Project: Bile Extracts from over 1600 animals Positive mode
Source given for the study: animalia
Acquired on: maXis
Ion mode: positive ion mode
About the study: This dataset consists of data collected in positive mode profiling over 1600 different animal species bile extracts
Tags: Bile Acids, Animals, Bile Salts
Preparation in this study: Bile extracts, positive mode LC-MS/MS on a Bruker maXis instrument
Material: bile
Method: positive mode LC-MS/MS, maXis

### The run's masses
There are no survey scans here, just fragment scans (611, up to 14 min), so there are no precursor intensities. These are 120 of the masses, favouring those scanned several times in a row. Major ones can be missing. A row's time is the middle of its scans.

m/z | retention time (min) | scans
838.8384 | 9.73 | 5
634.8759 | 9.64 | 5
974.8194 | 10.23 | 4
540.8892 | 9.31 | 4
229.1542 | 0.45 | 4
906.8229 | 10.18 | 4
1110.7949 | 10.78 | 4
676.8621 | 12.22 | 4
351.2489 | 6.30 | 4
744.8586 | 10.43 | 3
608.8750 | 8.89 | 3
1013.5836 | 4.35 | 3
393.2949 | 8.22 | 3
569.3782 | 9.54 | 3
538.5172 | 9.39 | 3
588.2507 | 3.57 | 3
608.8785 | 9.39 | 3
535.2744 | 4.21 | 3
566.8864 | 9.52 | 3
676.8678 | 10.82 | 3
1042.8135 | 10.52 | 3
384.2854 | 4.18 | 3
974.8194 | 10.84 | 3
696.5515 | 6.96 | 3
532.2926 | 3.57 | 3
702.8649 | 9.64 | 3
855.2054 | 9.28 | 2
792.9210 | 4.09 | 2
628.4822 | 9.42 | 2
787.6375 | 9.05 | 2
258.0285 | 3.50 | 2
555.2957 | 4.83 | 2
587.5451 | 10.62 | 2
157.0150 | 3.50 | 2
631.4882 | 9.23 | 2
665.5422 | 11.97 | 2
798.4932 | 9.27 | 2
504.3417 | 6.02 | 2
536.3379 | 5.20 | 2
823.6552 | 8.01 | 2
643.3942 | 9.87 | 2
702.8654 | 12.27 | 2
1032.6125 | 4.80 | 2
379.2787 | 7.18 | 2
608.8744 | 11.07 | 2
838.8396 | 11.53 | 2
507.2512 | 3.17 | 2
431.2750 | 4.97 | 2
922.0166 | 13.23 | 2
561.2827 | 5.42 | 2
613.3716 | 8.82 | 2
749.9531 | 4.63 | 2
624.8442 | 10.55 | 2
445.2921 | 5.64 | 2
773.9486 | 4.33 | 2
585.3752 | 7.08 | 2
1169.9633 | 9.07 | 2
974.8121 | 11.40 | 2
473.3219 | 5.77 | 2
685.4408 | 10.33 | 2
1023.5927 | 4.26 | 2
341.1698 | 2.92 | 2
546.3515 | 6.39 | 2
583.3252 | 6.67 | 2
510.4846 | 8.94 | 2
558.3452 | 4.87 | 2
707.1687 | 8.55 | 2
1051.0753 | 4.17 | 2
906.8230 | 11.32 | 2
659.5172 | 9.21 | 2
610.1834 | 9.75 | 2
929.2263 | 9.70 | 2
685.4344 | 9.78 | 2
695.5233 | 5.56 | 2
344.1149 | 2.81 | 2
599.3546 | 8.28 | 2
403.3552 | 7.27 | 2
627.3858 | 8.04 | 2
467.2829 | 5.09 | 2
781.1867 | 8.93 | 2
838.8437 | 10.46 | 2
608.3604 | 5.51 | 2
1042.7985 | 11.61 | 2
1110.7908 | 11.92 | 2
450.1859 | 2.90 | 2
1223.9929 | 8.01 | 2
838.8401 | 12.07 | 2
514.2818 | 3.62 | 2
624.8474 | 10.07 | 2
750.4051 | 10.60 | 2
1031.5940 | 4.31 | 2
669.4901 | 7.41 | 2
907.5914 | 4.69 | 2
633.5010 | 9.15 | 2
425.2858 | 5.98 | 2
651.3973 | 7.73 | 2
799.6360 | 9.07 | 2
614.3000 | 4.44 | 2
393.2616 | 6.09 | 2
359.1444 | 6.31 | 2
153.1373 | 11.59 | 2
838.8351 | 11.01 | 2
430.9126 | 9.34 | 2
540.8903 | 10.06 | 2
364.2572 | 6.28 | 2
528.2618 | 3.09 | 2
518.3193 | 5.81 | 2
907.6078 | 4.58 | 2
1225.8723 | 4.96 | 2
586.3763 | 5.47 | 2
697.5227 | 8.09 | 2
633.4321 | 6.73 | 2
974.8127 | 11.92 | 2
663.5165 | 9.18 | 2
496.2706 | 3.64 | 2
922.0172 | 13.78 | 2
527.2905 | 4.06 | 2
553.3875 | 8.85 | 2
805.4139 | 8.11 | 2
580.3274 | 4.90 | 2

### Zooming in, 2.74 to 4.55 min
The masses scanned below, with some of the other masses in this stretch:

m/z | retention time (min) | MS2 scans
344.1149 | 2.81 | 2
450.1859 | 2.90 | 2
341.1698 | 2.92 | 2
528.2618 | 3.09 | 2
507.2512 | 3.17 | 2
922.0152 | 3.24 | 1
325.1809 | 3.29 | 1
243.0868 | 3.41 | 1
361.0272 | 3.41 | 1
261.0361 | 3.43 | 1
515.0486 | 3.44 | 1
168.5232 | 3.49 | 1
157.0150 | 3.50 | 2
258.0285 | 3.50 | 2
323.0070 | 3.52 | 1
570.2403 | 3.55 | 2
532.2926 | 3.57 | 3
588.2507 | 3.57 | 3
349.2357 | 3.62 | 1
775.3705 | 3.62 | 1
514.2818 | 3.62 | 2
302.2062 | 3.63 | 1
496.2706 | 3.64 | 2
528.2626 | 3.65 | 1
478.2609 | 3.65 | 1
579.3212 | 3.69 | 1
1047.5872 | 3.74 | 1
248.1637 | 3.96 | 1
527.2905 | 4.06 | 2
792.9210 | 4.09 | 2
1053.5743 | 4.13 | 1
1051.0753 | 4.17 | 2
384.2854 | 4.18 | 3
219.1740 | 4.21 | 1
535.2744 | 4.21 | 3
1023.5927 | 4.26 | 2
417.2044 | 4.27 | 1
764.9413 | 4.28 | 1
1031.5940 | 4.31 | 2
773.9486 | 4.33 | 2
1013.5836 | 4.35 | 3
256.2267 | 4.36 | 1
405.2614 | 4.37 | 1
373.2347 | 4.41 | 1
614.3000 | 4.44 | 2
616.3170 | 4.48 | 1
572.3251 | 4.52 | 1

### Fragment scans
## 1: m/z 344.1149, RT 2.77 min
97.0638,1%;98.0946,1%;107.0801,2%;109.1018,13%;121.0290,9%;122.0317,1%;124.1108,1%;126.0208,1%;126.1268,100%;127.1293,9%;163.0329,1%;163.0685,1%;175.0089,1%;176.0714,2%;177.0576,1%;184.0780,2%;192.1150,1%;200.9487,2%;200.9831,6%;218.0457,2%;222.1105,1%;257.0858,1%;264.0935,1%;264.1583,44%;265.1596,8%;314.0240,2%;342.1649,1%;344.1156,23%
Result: Losses from the precursor: SO3 to 264.1583. Small ions: 126.1268 C8H16N+, 109.1018 C8H13+. Ranked ion formulas (unconfirmed): C15H22NO6S+ 0.42.

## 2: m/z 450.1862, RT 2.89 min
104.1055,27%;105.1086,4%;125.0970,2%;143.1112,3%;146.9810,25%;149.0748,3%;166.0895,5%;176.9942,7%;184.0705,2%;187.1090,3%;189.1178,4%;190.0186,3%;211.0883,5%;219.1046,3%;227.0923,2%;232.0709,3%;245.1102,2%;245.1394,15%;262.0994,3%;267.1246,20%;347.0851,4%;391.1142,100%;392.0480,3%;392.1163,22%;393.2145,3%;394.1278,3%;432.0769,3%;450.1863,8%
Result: Probably LPC 9:1;O2, C17H34NO9P, as [M+Na]+. A better scan would help confirm this.
Fragment ions:
- 104.1055 = C5H14NO+
- 146.9810 = C2H5NaO4P+
- 245.1394 = C12H21O5+
- 347.0851 = C12H21NaO8P+ loss of C5H13NO
- 391.1142 = C14H25NaO9P+ loss of C3H9N
- 450.1863 = C17H34NNaO9P+ precursor

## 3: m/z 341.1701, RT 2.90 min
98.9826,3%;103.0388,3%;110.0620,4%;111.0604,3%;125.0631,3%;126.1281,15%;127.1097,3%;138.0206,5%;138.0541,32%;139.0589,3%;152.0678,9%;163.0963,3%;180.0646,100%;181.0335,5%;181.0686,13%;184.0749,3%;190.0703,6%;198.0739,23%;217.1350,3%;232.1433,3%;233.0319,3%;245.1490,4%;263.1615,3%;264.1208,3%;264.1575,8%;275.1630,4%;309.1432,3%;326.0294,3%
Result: Tentative composition C16H25N2O6+.
Fragment ions:
- 126.1281 = C8H16N+
- 138.0541 = C7H8NO2+
- 180.0646 = C9H10NO3+ loss of C7H15NO3
- 190.0703 = C7H12NO5+ loss of C9H13NO
- 198.0739 = C9H12NO4+ loss of C7H13NO2
- 264.1575 = C15H22NO3+ loss of CH3NO3

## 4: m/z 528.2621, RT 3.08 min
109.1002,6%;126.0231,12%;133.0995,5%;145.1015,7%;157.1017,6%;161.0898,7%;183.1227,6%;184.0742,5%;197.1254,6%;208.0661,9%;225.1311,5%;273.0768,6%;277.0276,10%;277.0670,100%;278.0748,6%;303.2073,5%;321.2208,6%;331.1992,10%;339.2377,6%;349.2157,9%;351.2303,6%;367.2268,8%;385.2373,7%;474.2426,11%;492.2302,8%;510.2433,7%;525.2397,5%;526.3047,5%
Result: Composition C26H42NO8S+; not identified further. A better scan would help confirm this.
Fragment ions:
- 109.1002 = C8H13+
- 133.0995 = C10H13+
- 145.1015 = C11H13+
- 157.1017 = C12H13+
- 277.0670 = C18H13OS+
- 303.2073 = C23H27+
- 321.2208 = C23H29O+
- 339.2377 = C16H35O7+ loss of C10H7NOS
- 351.2303 = C24H31O2+

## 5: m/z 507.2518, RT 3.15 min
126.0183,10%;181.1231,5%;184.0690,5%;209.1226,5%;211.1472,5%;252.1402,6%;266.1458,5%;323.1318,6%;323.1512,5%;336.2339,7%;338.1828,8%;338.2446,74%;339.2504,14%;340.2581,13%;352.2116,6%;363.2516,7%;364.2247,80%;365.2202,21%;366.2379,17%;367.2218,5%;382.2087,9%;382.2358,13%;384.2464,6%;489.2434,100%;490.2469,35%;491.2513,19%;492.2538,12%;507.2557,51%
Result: Losses from the precursor: H2O to 489.2434. Small ions: 126.0183 C5H4NO3+. Ranked ion formulas (unconfirmed): C26H39N2O6S+ 0.19.

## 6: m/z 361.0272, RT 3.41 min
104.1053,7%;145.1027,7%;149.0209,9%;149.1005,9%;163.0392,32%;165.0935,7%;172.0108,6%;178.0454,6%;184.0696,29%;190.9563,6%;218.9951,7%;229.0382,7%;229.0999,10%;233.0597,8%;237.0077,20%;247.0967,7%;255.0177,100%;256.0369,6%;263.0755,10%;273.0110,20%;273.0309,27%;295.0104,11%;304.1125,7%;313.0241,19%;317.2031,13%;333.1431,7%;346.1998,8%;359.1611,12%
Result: Losses from the precursor: CH4S to 313.0241. Ranked ion formulas (unconfirmed): C11H13N4O6S2+ 0.16.

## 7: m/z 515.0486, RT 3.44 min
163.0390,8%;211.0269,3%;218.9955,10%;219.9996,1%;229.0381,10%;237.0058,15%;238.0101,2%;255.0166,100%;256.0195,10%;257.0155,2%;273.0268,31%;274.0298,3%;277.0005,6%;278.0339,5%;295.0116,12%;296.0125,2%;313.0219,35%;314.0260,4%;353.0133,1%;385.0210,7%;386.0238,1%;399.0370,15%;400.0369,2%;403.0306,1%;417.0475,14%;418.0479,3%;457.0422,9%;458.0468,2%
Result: Ranked ion formulas (unconfirmed): C20H19O14S+ 0.18.

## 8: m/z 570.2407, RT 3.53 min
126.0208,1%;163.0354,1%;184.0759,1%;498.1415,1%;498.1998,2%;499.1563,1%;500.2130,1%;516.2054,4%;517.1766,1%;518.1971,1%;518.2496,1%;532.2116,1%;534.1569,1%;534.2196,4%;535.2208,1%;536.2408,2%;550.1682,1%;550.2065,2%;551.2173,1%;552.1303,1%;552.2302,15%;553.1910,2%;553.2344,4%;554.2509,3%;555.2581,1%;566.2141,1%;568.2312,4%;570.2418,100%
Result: Losses from the precursor: H2O to 552.2302, 2 H2O to 534.2196, 3 H2O to 516.2054. Ranked ion formulas (unconfirmed): C29H36N3O9+ 0.25.

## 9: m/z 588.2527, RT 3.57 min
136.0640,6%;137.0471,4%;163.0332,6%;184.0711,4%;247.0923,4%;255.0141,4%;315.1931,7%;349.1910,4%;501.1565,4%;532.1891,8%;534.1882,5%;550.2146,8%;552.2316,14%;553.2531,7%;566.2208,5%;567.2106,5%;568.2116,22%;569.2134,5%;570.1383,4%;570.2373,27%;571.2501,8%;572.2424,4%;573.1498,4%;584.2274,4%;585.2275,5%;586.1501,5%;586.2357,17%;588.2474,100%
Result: Losses from the precursor: 2 H2O to 552.2316, C4H8 to 532.1891.

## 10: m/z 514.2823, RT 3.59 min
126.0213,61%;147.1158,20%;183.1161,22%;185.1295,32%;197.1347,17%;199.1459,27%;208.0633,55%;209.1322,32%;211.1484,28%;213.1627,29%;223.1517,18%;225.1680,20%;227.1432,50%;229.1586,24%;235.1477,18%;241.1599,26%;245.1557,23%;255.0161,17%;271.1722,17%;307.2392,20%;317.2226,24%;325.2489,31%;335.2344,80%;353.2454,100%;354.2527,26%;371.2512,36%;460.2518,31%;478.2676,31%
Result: [M+H]+ of C26H43NO7S; best candidate, uncertain: 7-oxo-taurodeoxycholate, CC(CCC(=O)NCCS(=O)(=O)O)C1CCC2C3C(=O)CC4CC(O)CCC4(C)C3CC(O)C12C. Class: Steroids and steroid derivatives.
Structure candidates for C26H43NO7S [M+H]+, most likely first:
- 66% 7-oxo-taurodeoxycholate, CC(CCC(=O)NCCS(=O)(=O)O)C1CCC2C3C(=O)CC4CC(O)CCC4(C)C3CC(O)C12C
- 34% none of these
Fragment ions:
- 126.0213 = C2H8NO3S+
- 147.1158 = C11H15+
- 183.1161 = C14H15+
- 197.1347 = C12H21S+
- 199.1459 = C15H19+
- 208.0633 = C7H14NO4S+
- 209.1322 = C16H17+
- 211.1484 = C16H19+
- 213.1627 = C16H21+
- 225.1680 = C14H25S+
- 227.1432 = C16H19O+
- 229.1586 = C16H21O+
- 235.1477 = C18H19+
- 245.1557 = C13H25O2S+
- 271.1722 = C15H27O2S+
- 307.2392 = C23H31+
- 325.2489 = C23H33O+
- 335.2344 = C24H31O+
- 353.2454 = C24H33O2+
- 460.2518 = C26H38NO4S+ loss of 3 H2O

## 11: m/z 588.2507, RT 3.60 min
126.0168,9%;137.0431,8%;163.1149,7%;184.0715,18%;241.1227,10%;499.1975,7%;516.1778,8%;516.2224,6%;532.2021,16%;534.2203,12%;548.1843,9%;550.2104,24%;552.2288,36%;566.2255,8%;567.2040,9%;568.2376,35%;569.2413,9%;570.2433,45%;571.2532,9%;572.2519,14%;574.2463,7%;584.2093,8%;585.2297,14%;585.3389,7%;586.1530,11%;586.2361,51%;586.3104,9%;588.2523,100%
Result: Losses from the precursor: 2 H2O to 552.2288, 3 H2O to 534.2203. Ranked ion formulas (unconfirmed): C22H43N3O13P+ 0.14.

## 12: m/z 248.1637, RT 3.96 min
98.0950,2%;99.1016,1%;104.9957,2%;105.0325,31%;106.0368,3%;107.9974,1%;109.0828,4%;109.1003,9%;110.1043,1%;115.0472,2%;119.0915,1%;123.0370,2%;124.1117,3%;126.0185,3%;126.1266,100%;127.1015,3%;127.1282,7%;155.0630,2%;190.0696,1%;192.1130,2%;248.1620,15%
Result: Likely formula C15H21NO2 ([M+H]+, ion C15H22NO2+). Class: Benzene and substituted derivatives.
Structure candidates for C15H21NO2 [M+H]+, most likely first:
- 34% Betacain, CC1CC(OC(=O)c2ccccc2)CC(C)(C)N1
- 66% none of these
Fragment ions:
- 105.0325 = C7H5O+ loss of C8H17NO
- 109.1003 = C8H13+ loss of C7H9NO2
- 126.1266 = C8H16N+ loss of C7H6O2
- 248.1620 = C15H22NO2+ precursor

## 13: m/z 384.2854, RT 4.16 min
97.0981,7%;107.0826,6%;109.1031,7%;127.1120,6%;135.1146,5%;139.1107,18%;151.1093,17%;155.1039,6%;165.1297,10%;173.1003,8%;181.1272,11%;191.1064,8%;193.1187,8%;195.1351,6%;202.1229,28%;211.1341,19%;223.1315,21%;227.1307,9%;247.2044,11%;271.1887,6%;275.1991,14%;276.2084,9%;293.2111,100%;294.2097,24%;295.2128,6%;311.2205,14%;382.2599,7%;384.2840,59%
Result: Ranked ion formulas (unconfirmed): C20H38N3O4+ 0.24.

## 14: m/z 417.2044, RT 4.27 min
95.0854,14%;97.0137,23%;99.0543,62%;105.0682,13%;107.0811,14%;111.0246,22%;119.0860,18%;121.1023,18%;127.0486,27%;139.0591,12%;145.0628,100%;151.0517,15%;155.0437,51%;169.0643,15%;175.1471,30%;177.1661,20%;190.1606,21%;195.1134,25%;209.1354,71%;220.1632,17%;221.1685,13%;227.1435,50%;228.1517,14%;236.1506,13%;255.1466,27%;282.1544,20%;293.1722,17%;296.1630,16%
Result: Small ions: 119.0860 C9H11+, 95.0854 C7H11+.

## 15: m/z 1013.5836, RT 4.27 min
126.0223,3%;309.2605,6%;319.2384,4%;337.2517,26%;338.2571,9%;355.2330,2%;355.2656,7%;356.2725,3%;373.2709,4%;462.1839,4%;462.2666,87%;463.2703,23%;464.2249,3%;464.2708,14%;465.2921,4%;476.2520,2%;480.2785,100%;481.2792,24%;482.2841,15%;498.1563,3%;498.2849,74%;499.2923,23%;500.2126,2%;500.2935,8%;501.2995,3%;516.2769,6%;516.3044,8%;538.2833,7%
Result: Tentative composition C52H89N2O13S2+. Another ion of the same compound would help confirm this.
Fragment ions:
- 309.2605 = C20H37S+
- 355.2656 = C21H39O2S+

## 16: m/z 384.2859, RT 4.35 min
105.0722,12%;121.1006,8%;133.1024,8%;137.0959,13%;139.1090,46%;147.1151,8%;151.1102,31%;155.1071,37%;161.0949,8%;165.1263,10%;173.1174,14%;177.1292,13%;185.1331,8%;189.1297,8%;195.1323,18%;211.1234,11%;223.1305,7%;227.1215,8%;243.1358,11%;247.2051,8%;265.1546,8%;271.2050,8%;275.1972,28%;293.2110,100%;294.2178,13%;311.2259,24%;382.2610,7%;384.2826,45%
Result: Small ions: 155.1071 C9H15O2+, 121.1006 C9H13+. Ranked ion formulas (unconfirmed): C20H38N3O4+ 0.12.

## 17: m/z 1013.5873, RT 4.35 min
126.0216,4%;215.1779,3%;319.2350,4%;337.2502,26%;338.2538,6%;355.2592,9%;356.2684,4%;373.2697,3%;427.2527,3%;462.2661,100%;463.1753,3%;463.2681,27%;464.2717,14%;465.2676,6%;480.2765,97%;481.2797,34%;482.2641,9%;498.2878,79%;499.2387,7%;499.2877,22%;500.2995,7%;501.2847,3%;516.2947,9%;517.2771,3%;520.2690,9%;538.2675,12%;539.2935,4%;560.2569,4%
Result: Tentative composition C52H89N2O13S2+. Another ion of the same compound would help confirm this.

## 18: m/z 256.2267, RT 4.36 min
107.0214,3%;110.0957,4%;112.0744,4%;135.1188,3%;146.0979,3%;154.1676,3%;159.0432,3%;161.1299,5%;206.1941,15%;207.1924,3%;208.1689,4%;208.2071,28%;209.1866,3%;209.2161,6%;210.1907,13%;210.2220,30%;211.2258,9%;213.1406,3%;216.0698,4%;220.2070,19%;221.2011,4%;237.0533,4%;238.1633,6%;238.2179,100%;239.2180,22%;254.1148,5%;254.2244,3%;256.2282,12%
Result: Likely formula C15H29NO2 ([M+H]+, ion C15H30NO2+).
Fragment ions:
- 110.0957 = C7H12N+ loss of C8H18O2
- 112.0744 = C6H10NO+ loss of C9H20O
- 208.2071 = C14H26N+ loss of CH4O2
- 210.2220 = C14H28N+ loss of CH2O2
- 220.2070 = C15H26N+ loss of 2 H2O
- 238.2179 = C15H28NO+ loss of H2O

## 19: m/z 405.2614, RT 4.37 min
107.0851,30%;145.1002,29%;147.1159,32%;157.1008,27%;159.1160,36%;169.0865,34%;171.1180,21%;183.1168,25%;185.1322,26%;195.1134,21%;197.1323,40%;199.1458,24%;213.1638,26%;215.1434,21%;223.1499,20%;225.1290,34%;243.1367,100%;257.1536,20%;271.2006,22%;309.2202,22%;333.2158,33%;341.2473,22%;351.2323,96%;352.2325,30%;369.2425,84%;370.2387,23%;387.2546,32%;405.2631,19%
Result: Composition C24H37O5+; not identified further.
Fragment ions:
- 107.0851 = C8H11+
- 145.1002 = C11H13+
- 147.1159 = C11H15+
- 157.1008 = C12H13+
- 159.1160 = C12H15+
- 169.0865 = C9H13O3+
- 183.1168 = C14H15+
- 185.1322 = C14H17+
- 197.1323 = C15H17+
- 199.1458 = C15H19+
- 213.1638 = C16H21+ loss of C8H16O5
- 215.1434 = C15H19O+ loss of C9H18O4
- 243.1367 = C16H19O2+ loss of C8H18O3
- 257.1536 = C17H21O2+ loss of C7H16O3
- 309.2202 = C22H29O+
- 341.2473 = C23H33O2+ loss of CH2O2 + H2O
- 351.2323 = C24H31O2+ loss of 3 H2O
- 369.2425 = C24H33O3+ loss of 2 H2O
- 387.2546 = C24H35O4+ loss of H2O
- 405.2631 = C24H37O5+ precursor

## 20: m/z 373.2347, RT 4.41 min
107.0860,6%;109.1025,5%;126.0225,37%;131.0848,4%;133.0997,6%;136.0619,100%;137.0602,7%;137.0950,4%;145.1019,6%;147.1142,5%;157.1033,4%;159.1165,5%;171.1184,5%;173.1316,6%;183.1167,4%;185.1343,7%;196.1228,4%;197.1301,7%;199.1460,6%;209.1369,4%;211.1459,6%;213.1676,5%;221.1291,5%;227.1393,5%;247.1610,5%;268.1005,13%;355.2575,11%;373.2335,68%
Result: Small ions: 159.1165 C12H15+, 145.1019 C11H13+, 107.0860 C8H11+.

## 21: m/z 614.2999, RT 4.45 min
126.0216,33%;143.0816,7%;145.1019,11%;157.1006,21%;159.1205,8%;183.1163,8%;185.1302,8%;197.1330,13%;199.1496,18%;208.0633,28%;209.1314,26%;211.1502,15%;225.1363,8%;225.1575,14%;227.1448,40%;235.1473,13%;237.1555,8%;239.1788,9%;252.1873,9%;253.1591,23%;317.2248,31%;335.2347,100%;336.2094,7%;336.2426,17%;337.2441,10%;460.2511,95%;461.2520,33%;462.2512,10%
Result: Small ions: 157.1006 C12H13+, 145.1019 C11H13+.

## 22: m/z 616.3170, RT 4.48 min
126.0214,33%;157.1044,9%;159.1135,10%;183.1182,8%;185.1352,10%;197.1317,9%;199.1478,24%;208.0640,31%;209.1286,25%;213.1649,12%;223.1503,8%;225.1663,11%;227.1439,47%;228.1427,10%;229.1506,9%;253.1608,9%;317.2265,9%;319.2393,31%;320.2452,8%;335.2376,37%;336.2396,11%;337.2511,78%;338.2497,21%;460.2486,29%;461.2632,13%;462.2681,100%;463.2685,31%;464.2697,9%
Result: Likely formula C30H49NO10S ([M+H]+, ion C30H50NO10S+). Class: Steroids and steroid derivatives.
Structure candidates for C30H49NO10S [M+H]+, most likely first:
- 16% CC(CCC(=O)NCCS(=O)(=O)O)C1CCC2C3C(O)CC4CC(OC(=O)CCC(=O)O)CCC4(C)C3CC(O)C12C (in silico)
- 84% none of these
Fragment ions:
- 126.0214 = C2H8NO3S+
- 157.1044 = C9H17S+
- 183.1182 = C11H19S+
- 185.1352 = C11H21S+
- 197.1317 = C15H17+
- 199.1478 = C15H19+
- 208.0640 = C7H14NO4S+
- 223.1503 = C14H23S+
- 225.1663 = C14H25S+
- 228.1427 = C12H22NOS+
- 253.1608 = C15H25OS+
- 319.2393 = C24H31+
- 337.2511 = C24H33O+

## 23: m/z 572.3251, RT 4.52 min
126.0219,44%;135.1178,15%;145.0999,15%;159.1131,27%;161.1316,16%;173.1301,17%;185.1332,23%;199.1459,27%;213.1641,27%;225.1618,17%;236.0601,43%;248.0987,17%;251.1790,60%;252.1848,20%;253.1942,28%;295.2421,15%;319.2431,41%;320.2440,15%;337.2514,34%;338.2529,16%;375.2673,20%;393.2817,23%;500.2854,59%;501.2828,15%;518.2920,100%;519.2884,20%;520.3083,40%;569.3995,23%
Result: Level 3: related to the [M+H]+ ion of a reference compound, CC(CCC(O)C(C)C(=O)NCCS(=O)(=O)O)C1CCC2C3C(O)CC4CC(O)CCC4(C)C3CC(O)C12C, with -H2 (-2.0157 Da). Likely C29H49NO8S, observed as [M+H]+. The formula is firmer than the structure.
Fragment ions:
- 126.0219 = C2H8NO3S+
- 145.0999 = C11H13+
- 161.1316 = C12H17+
- 185.1332 = C14H17+
- 199.1459 = C15H19+
- 213.1641 = C16H21+
- 225.1618 = C17H21+
- 236.0601 = C8H14NO5S+
- 251.1790 = C19H23+
- 253.1942 = C19H25+
- 319.2431 = C21H35S+
- 500.2854 = C29H42NO4S+
- 501.2828 = C26H45O7S+ loss of C3H5NO
- 518.2920 = C29H44NO5S+ loss of 3 H2O

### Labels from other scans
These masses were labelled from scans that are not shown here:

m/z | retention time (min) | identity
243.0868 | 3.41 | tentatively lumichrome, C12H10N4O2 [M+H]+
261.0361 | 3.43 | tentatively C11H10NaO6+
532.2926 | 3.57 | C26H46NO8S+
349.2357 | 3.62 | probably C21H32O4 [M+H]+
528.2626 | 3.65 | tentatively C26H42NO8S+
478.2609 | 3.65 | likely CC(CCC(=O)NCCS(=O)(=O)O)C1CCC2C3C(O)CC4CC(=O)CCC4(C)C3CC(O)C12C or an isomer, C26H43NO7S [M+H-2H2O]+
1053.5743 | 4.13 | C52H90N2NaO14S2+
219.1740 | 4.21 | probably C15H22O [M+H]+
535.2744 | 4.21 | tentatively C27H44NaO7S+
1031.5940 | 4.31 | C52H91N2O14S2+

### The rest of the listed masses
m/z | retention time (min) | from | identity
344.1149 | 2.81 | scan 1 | unknown
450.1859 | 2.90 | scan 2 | likely LPC 9:1;O2, C17H34NO9P [M+Na]+
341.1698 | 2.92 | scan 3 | tentatively C16H25N2O6+
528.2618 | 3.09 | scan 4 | probably C26H42NO8S+
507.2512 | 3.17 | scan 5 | unknown
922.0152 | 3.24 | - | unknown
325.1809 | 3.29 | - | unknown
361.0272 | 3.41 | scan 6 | unknown
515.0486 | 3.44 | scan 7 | unknown
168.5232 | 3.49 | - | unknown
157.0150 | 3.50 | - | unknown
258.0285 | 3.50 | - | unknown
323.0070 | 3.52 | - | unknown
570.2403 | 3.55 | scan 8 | unknown
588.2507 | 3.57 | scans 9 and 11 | unknown
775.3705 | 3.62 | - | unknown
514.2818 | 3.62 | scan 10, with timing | tentatively 7-oxo-taurodeoxycholate, C26H43NO7S [M+H]+, though it may just be [M+H]+ of the molecule that gives 478.2609 (C26H43NO7S)
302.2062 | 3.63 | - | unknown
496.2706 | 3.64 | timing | probably [M+H-H2O]+ of the molecule that gives 478.2609 (C26H43NO7S)
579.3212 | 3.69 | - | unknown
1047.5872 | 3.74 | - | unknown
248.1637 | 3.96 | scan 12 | probably C15H21NO2 [M+H]+
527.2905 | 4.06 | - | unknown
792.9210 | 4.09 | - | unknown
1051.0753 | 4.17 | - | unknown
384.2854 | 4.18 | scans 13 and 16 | unknown
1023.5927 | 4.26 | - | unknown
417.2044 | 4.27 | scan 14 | unknown
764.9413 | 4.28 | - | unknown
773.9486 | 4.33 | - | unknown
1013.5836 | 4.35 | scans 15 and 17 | tentatively C52H89N2O13S2+
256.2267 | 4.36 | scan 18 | probably C15H29NO2 [M+H]+
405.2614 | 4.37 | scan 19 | C24H37O5+
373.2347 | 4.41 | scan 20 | unknown
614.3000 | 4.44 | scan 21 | unknown
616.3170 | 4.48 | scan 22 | probably C30H49NO10S [M+H]+
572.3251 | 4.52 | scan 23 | probably C29H49NO8S [M+H]+

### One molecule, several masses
- At 3.65 min, 2 masses probably come from one molecule, likely CC(CCC(=O)NCCS(=O)(=O)O)C1CCC2C3C(O)CC4CC(=O)CCC4(C)C3CC(O)C12C or an isomer (C26H43NO7S): 478.2609 [M+H-2H2O]+ and 496.2706 [M+H-H2O]+.